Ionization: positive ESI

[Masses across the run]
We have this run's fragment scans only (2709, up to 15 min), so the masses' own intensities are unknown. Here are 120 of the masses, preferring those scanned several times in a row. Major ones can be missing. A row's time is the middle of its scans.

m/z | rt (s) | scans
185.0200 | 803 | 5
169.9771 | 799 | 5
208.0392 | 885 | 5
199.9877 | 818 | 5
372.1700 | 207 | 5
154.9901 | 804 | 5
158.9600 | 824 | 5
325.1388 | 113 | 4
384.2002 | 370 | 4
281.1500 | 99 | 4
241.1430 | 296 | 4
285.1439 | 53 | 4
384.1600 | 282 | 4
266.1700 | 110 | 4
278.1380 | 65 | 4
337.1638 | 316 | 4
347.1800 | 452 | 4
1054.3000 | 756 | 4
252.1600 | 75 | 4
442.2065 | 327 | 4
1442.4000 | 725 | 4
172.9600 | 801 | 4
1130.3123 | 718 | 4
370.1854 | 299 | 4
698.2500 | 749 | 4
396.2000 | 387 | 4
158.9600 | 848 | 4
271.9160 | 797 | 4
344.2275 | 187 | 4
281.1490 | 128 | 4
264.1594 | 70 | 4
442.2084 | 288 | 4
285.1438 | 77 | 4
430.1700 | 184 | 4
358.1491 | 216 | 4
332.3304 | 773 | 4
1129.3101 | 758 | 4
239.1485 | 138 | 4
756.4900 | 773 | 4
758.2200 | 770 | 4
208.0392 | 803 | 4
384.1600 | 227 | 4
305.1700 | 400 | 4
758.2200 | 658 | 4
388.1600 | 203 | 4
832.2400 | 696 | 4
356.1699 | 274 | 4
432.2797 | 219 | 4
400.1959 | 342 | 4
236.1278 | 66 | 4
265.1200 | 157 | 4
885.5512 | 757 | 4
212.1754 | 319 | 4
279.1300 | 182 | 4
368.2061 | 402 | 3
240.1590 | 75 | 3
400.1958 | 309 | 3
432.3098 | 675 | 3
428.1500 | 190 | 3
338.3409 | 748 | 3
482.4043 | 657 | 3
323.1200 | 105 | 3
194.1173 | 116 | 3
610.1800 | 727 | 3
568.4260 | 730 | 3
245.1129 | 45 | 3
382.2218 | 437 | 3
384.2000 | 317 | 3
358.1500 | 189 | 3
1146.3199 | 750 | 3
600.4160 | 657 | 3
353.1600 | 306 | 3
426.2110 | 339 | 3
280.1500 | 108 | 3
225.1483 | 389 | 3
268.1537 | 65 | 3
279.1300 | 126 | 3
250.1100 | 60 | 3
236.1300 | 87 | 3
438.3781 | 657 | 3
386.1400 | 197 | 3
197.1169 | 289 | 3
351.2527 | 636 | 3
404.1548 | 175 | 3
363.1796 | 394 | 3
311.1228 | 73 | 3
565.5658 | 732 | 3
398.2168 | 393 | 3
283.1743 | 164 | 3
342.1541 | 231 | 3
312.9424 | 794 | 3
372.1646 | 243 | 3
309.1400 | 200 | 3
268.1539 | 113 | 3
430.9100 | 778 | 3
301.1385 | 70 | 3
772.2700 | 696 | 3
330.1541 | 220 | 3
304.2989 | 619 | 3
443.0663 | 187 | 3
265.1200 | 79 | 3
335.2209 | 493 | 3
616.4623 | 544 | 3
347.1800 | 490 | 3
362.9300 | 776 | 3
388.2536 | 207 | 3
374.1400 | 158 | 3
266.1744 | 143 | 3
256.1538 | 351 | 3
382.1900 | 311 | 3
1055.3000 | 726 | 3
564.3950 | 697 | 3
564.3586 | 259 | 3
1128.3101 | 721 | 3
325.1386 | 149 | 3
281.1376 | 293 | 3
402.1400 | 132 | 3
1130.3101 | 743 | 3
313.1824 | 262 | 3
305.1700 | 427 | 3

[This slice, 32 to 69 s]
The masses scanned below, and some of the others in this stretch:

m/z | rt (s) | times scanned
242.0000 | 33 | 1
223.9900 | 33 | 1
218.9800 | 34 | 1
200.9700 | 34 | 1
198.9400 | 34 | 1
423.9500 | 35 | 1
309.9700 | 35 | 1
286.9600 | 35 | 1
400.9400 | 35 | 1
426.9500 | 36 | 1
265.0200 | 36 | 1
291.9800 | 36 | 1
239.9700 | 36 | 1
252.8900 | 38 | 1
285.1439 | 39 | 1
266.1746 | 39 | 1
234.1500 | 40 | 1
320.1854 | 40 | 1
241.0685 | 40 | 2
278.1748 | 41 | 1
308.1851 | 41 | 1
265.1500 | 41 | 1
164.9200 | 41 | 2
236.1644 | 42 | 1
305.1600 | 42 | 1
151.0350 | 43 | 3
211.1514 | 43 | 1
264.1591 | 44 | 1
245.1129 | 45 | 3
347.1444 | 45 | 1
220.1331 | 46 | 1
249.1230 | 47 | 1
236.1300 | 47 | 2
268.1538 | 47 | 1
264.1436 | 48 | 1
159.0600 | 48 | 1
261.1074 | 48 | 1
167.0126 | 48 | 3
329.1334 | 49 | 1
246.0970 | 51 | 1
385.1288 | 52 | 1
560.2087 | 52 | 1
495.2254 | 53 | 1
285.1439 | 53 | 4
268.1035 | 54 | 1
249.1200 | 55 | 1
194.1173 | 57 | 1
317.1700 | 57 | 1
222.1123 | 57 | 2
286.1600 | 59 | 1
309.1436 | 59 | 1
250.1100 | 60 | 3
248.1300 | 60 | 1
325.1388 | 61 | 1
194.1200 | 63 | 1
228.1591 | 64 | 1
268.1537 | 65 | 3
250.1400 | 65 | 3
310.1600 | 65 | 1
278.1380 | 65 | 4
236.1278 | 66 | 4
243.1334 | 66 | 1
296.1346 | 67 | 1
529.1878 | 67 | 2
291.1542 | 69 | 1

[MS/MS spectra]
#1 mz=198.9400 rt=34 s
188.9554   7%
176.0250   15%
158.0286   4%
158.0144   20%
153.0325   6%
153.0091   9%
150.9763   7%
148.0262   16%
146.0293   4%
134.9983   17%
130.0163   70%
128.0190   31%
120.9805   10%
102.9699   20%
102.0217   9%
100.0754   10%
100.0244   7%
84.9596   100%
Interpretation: Reads as inorganic or metal-containing ion. A better scan would help confirm this. Estimated probability 0.78.

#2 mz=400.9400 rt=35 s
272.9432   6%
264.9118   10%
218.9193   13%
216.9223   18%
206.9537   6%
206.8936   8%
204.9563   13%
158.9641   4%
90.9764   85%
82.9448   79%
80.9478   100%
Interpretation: Reads as inorganic or metal-containing ion. Estimated probability 0.80.

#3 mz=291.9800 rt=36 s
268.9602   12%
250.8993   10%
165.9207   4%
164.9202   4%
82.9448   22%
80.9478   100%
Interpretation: Reads as inorganic or metal-containing ion. Estimated probability 0.80.

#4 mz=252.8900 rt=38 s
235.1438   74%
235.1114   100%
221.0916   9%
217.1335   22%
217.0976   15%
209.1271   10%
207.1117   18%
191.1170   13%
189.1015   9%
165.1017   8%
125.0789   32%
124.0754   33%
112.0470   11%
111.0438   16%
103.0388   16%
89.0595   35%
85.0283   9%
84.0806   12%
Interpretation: Not annotated.

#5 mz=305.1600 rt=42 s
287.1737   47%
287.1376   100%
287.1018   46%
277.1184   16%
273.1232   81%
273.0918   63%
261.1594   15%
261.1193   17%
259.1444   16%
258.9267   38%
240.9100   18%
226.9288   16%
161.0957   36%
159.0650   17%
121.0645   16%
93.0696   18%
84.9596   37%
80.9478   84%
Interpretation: By mass alone: 159.0650 C7H11O4+, 93.0696 C7H9+.

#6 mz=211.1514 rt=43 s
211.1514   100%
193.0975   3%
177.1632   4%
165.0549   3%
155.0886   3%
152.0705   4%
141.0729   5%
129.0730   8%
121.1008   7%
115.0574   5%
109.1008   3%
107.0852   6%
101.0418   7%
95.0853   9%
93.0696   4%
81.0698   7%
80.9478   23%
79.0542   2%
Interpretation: Likely formula C13H22S ([M+H]+, ion C13H23S+). Estimated probability 0.85.
Assigned peaks:
79.0542: C6H7+
81.0698: C6H9+
93.0696: C7H9+
95.0853: C7H11+
101.0418: C5H9S+
107.0852: C8H11+
109.1008: C8H13+
115.0574: C6H11S+ loss of C7H12
129.0730: C7H13S+ loss of C6H10
141.0729: C8H13S+ loss of C5H10
155.0886: C9H15S+ loss of C4H8
177.1632: C13H21+ loss of H2S
211.1514: precursor

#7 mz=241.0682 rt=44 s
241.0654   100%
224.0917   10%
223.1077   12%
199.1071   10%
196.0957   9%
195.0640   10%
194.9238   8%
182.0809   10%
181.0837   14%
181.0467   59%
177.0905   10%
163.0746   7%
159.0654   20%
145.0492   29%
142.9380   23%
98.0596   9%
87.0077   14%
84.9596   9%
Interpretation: Likely triacetin, CC(=O)OCC(COC(C)=O)OC(C)=O (C9H14O6, [M+Na]+). A better scan would help confirm this. Estimated probability 0.77.
Structure candidates for C9H14O6 [M+Na]+, most likely first:
triacetin, CC(=O)OCC(COC(C)=O)OC(C)=O, p=77%
other, p=23%
Assigned peaks:
87.0077: C3H3O3+
145.0492: C6H9O4+ loss of C3H5NaO2
159.0654: C7H11O4+ loss of C2H3NaO2
181.0467: C7H10NaO4+ loss of C2H4O2
241.0654: precursor

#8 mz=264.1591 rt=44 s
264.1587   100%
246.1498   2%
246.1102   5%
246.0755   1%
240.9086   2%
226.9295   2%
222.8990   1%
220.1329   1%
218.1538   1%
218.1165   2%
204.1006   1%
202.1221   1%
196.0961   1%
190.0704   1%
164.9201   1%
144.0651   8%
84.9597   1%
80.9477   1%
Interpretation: Tentative composition C15H22NO3+. A better scan would help confirm this.

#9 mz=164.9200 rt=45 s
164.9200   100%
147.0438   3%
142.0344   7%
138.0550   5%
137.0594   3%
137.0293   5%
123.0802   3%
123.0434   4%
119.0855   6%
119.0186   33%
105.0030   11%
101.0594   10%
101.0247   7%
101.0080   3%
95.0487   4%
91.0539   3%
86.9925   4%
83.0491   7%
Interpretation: Unknown.

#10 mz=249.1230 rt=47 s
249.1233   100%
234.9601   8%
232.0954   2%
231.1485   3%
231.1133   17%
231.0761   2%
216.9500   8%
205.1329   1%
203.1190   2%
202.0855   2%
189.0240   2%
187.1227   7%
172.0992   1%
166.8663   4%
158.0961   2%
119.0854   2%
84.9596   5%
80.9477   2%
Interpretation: The ion is C13H17N2O3+.

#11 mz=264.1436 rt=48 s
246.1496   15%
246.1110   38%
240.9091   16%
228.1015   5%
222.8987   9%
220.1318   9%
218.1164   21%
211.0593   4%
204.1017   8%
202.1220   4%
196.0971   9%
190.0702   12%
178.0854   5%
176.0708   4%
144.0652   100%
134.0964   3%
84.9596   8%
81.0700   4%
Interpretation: Reads as inorganic or metal-containing ion. A better scan would help confirm this. Estimated probability 0.78.

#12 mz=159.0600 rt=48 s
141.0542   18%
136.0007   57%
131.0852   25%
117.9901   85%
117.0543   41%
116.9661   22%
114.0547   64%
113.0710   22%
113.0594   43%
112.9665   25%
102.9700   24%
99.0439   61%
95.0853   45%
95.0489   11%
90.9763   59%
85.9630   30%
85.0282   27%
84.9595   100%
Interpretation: By mass alone: 113.0710 C5H9N2O+, 95.0489 C6H7O+.

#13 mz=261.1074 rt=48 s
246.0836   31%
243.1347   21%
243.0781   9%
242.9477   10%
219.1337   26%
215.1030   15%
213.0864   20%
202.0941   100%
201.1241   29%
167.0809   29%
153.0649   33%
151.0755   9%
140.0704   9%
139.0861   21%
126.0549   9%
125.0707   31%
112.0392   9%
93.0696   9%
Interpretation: Neutral losses: CH2O2 to 215.1030. By mass alone: 167.0809 C8H11N2O2+, 140.0704 C7H10NO2+, 139.0861 C7H11N2O+, 126.0549 C6H8NO2+, 125.0707 C6H9N2O+, 112.0392 C5H6NO2+.

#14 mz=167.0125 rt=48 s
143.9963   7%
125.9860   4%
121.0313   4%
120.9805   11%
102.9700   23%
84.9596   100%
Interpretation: Reads as inorganic or metal-containing ion. Estimated probability 0.80.

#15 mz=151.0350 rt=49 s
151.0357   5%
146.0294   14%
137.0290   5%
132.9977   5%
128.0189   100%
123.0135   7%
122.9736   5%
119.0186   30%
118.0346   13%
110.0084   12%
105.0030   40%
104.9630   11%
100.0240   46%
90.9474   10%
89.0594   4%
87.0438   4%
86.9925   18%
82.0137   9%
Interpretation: Probably not a sample metabolite as such: magnesium adduct ion, MgC5H7N2O2+. Estimated probability 0.83.

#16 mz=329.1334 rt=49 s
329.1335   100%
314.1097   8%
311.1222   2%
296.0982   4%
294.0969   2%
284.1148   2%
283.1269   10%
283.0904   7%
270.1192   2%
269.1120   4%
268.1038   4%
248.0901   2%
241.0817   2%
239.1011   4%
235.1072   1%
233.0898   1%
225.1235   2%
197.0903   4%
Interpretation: The ion is C14H21N2O7+. Estimated probability 0.99.
Assigned peaks:
225.1235: C11H17N2O3+
235.1072: C12H15N2O3+ loss of C2H6O4
239.1011: C11H15N2O4+ loss of C3H6O3
241.0817: C10H13N2O5+ loss of C4H8O2
268.1038: C12H16N2O5+•
269.1120: C12H17N2O5+ loss of C2H4O2
294.0969: C14H16NO6+ loss of H2O + NH3
311.1222: C14H19N2O6+ loss of H2O
314.1097: C13H18N2O7+•
329.1335: precursor

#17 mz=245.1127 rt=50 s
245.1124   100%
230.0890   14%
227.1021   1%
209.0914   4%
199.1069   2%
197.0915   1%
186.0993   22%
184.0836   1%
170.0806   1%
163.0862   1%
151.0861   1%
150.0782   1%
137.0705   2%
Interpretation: Likely Palythine, COC1=C(NCC(=O)O)CC(O)(CO)CC1=N (C10H16N2O5, [M+H]+). Estimated probability 0.79. Likely class: Carboxylic acids and derivatives.
Structure candidates for C10H16N2O5 [M+H]+, most likely first:
Palythine, COC1=C(NCC(=O)O)CC(O)(CO)CC1=N, p=79%
other, p=21%
Assigned peaks:
137.0705: C7H9N2O+
151.0861: C8H11N2O+ loss of C2H6O4
197.0915: C9H13N2O3+ loss of CH4O2
199.1069: C9H15N2O3+ loss of CH2O2
209.0914: C10H13N2O3+ loss of 2 H2O
227.1021: C10H15N2O4+ loss of H2O
230.0890: C9H14N2O5+•
245.1124: precursor

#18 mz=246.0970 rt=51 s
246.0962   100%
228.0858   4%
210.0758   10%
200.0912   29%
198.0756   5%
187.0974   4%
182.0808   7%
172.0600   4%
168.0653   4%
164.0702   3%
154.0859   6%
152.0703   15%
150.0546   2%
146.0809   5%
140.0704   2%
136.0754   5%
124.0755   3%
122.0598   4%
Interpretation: Tentatively Mycosporine glycine, COC1=C(NCC(=O)O)CC(O)(CO)CC1=O (C10H15NO6, [M+H]+). Estimated probability 0.53. Likely class: Carboxylic acids and derivatives.
Structure candidates for C10H15NO6 [M+H]+, most likely first:
Mycosporine glycine, COC1=C(NCC(=O)O)CC(O)(CO)CC1=O, p=53%
other, p=47%
Assigned peaks:
122.0598: C7H8NO+
124.0755: C7H10NO+
136.0754: C8H10NO+
140.0704: C7H10NO2+
146.0809: C6H12NO3+
150.0546: C8H8NO2+
152.0703: C8H10NO2+ loss of C2H6O4
154.0859: C8H12NO2+ loss of C2H4O4
164.0702: C9H10NO2+
168.0653: C8H10NO3+ loss of C2H6O3
172.0600: C7H10NO4+ loss of C3H6O2
182.0808: C9H12NO3+ loss of CH2O2 + H2O
198.0756: C9H12NO4+ loss of CH4O2
200.0912: C9H14NO4+ loss of CH2O2
210.0758: C10H12NO4+ loss of 2 H2O
228.0858: C10H14NO5+ loss of H2O
246.0962: precursor

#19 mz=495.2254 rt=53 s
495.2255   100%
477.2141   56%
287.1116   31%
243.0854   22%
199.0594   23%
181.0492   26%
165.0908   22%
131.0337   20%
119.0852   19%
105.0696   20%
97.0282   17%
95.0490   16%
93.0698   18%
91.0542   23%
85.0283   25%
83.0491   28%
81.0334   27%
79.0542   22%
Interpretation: Neutral losses: H2O to 477.2141. Tentative formulas, best first: C22H39O10S+, score 0.90. Assuming C22H39O10S+: assigned product ions: 477.2141 C22H37O9S+, 287.1116 C13H19O7+, 243.0854 C11H15O6+, 199.0594 C9H11O5+, 181.0492 C9H9O4+, 165.0908 C10H13O2+, 131.0337 C5H7O4+, 119.0852 C9H11+, 105.0696 C8H9+, 97.0282 C5H5O2+, 95.0490 C6H7O+, 93.0698 C7H9+, 91.0542 C7H7+, 85.0283 C4H5O2+, 83.0491 C5H7O+, 81.0334 C5H5O+, 79.0542 C6H7+.

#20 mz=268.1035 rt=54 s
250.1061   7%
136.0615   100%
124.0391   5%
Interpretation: Likely Adenosine, Nc1ncnc2c1ncn2C1OC(CO)C(O)C1O (C10H13N5O4, [M+H]+). Estimated probability 0.79.
Structure candidates for C10H13N5O4 [M+H]+, most likely first:
Adenosine, Nc1ncnc2c1ncn2C1OC(CO)C(O)C1O, p=79%
other, p=21%
Assigned peaks:
124.0391: C6H6NO2+
136.0615: C5H6N5+ protonated adenine

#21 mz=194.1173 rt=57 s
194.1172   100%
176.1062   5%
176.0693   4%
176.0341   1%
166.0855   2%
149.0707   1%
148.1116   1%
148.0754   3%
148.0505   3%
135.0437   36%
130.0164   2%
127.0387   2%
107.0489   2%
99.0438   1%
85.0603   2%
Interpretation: Likely formula C11H15NO2 ([M+H]+, ion C11H16NO2+). Estimated probability 0.83.
Structure candidates for C11H15NO2 [M+H]+, most likely first:
2-phenyl-2-(propylamino)acetic acid, CCCNC(C(=O)O)c1ccccc1, p=13%
2-phenyl-2-(trimethylazaniumyl)acetate, C[N+](C)(C)C(C(=O)[O-])c1ccccc1, p=7%
other, p=80%
Assigned peaks:
107.0489: C7H7O+ loss of C4H9NO
135.0437: C8H7O2+ loss of C3H9N
148.0754: C9H10NO+ loss of C2H6O
166.0855: C9H12NO2+ loss of C2H4
176.1062: C11H14NO+ loss of H2O
194.1172: precursor

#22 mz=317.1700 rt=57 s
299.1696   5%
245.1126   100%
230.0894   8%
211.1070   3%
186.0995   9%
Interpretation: Likely formula C14H24N2O6 ([M+H]+, ion C14H25N2O6+). Estimated probability 0.73. Likely class: Carboxylic acids and derivatives.
Assigned peaks:
245.1126: C10H17N2O5+ loss of C4H8O

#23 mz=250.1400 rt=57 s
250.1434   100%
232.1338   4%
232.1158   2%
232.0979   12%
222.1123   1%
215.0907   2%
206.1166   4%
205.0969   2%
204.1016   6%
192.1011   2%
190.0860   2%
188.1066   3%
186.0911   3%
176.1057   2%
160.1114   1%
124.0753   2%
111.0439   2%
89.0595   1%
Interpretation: By mass alone: 124.0753 C7H10NO+, 111.0439 C6H7O2+, 89.0595 C4H9O2+.

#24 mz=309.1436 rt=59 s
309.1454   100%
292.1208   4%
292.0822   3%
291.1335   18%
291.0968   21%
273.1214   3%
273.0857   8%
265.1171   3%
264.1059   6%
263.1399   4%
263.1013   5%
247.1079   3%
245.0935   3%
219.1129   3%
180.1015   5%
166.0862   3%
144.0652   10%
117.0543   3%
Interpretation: Tentative composition C15H21N2O5+. May be an in-source fragment. Estimated probability 0.88.
Assigned peaks:
117.0543: C5H9O3+
144.0652: C6H10NO3+
166.0862: C9H12NO2+
180.1015: C10H14NO2+
219.1129: C12H15N2O2+ loss of C3H6O3
247.1079: C13H15N2O3+ loss of C2H6O2
263.1013: C13H15N2O4+ loss of C2H6O
265.1171: C13H17N2O4+ loss of C2H4O
291.1335: C15H19N2O4+ loss of H2O
309.1454: precursor

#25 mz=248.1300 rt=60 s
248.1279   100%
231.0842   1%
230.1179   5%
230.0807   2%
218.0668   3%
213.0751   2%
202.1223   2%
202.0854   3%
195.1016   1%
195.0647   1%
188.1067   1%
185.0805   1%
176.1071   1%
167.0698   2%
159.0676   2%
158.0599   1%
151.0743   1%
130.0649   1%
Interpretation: Probably not a sample metabolite as such: calcium adduct ion, CaC11H23NONa+. Estimated probability 0.53.

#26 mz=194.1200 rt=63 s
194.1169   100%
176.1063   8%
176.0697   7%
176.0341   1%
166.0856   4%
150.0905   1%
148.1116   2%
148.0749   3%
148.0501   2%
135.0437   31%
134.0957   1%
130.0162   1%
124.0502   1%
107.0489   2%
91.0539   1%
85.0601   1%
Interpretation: Likely formula C11H15NO2 ([M+H]+, ion C11H16NO2+). Estimated probability 0.81.
Assigned peaks:
107.0489: C7H7O+ loss of C4H9NO
135.0437: C8H7O2+ loss of C3H9N
148.0749: C9H10NO+ loss of C2H6O
148.1116: C10H14N+ loss of CH2O2
166.0856: C9H12NO2+ loss of C2H4
176.1063: C11H14NO+ loss of H2O
194.1169: precursor

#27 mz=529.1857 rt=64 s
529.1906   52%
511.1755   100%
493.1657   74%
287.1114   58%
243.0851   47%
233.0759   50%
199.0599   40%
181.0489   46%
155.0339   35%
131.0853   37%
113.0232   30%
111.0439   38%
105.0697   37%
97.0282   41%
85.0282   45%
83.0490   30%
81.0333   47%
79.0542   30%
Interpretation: Neutral losses: H2O to 511.1755, 2 H2O to 493.1657. By mass alone: 155.0339 C7H7O4+, 131.0853 C10H11+, 113.0232 C5H5O3+, 111.0439 C6H7O2+, 105.0697 C8H9+, 97.0282 C5H5O2+, 85.0282 C4H5O2+, 83.0490 C5H7O+, 81.0333 C5H5O+, 79.0542 C6H7+. Tentative formulas, best first: C22H38ClO10S+, score 0.09.

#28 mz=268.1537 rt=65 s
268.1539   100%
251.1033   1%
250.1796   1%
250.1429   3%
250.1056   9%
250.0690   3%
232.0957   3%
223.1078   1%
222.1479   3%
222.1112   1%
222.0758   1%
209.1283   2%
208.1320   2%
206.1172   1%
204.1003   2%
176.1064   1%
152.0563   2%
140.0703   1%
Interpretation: The ion is C14H22NO4+.

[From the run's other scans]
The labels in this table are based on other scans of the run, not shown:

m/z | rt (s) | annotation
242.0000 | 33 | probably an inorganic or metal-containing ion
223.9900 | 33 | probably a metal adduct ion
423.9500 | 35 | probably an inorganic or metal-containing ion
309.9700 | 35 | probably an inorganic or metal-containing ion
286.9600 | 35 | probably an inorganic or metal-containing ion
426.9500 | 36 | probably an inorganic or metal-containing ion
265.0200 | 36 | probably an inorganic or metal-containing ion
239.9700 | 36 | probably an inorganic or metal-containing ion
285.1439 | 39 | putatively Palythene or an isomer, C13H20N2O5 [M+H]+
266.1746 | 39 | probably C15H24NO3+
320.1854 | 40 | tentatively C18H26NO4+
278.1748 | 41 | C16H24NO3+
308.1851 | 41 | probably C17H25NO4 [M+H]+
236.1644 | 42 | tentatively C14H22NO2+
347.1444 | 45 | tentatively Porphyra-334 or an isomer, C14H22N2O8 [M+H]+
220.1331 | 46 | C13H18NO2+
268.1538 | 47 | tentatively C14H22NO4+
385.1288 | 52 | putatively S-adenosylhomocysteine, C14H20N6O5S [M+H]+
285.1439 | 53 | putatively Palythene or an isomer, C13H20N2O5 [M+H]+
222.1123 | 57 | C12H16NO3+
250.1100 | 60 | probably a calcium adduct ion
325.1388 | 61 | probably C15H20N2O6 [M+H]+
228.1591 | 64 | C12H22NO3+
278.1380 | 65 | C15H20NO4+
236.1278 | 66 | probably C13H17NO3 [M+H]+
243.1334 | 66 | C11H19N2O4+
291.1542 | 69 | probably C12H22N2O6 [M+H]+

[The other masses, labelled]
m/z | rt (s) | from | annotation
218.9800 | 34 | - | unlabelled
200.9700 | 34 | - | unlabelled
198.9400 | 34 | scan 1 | probably an inorganic or metal-containing ion
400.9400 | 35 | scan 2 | probably an inorganic or metal-containing ion
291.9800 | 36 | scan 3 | probably an inorganic or metal-containing ion
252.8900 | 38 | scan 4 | unlabelled
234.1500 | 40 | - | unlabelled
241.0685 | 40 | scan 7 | likely triacetin, C9H14O6 [M+Na]+
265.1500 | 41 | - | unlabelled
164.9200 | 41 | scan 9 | unlabelled
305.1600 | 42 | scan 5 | unlabelled
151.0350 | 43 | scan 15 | probably a magnesium adduct ion
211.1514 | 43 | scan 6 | probably C13H22S [M+H]+
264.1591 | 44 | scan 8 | tentatively C15H22NO3+
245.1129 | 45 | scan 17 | likely Palythine, C10H16N2O5 [M+H]+
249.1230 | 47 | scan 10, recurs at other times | probably C13H17N2O3+ (perhaps background, or a peak's tail)
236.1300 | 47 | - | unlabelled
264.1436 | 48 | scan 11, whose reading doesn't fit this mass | unlabelled
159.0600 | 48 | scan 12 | unlabelled
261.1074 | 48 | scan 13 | unlabelled
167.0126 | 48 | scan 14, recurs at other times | probably an inorganic or metal-containing ion (perhaps background, or a peak's tail)
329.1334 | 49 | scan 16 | C14H21N2O7+
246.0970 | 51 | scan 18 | tentatively Mycosporine glycine, C10H15NO6 [M+H]+
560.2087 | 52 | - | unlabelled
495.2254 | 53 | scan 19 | unlabelled
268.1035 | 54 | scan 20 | likely Adenosine, C10H13N5O4 [M+H]+
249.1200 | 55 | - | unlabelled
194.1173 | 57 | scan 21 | probably C11H15NO2 [M+H]+
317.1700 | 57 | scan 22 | probably C14H24N2O6 [M+H]+
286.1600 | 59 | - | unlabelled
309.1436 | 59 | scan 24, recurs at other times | tentatively C15H21N2O5+ (perhaps background, or a peak's tail)
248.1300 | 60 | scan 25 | probably a calcium adduct ion
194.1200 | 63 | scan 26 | probably C11H15NO2 [M+H]+
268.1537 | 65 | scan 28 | probably C14H22NO4+
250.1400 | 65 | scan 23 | unlabelled
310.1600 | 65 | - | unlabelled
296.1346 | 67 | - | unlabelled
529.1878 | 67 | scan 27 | unlabelled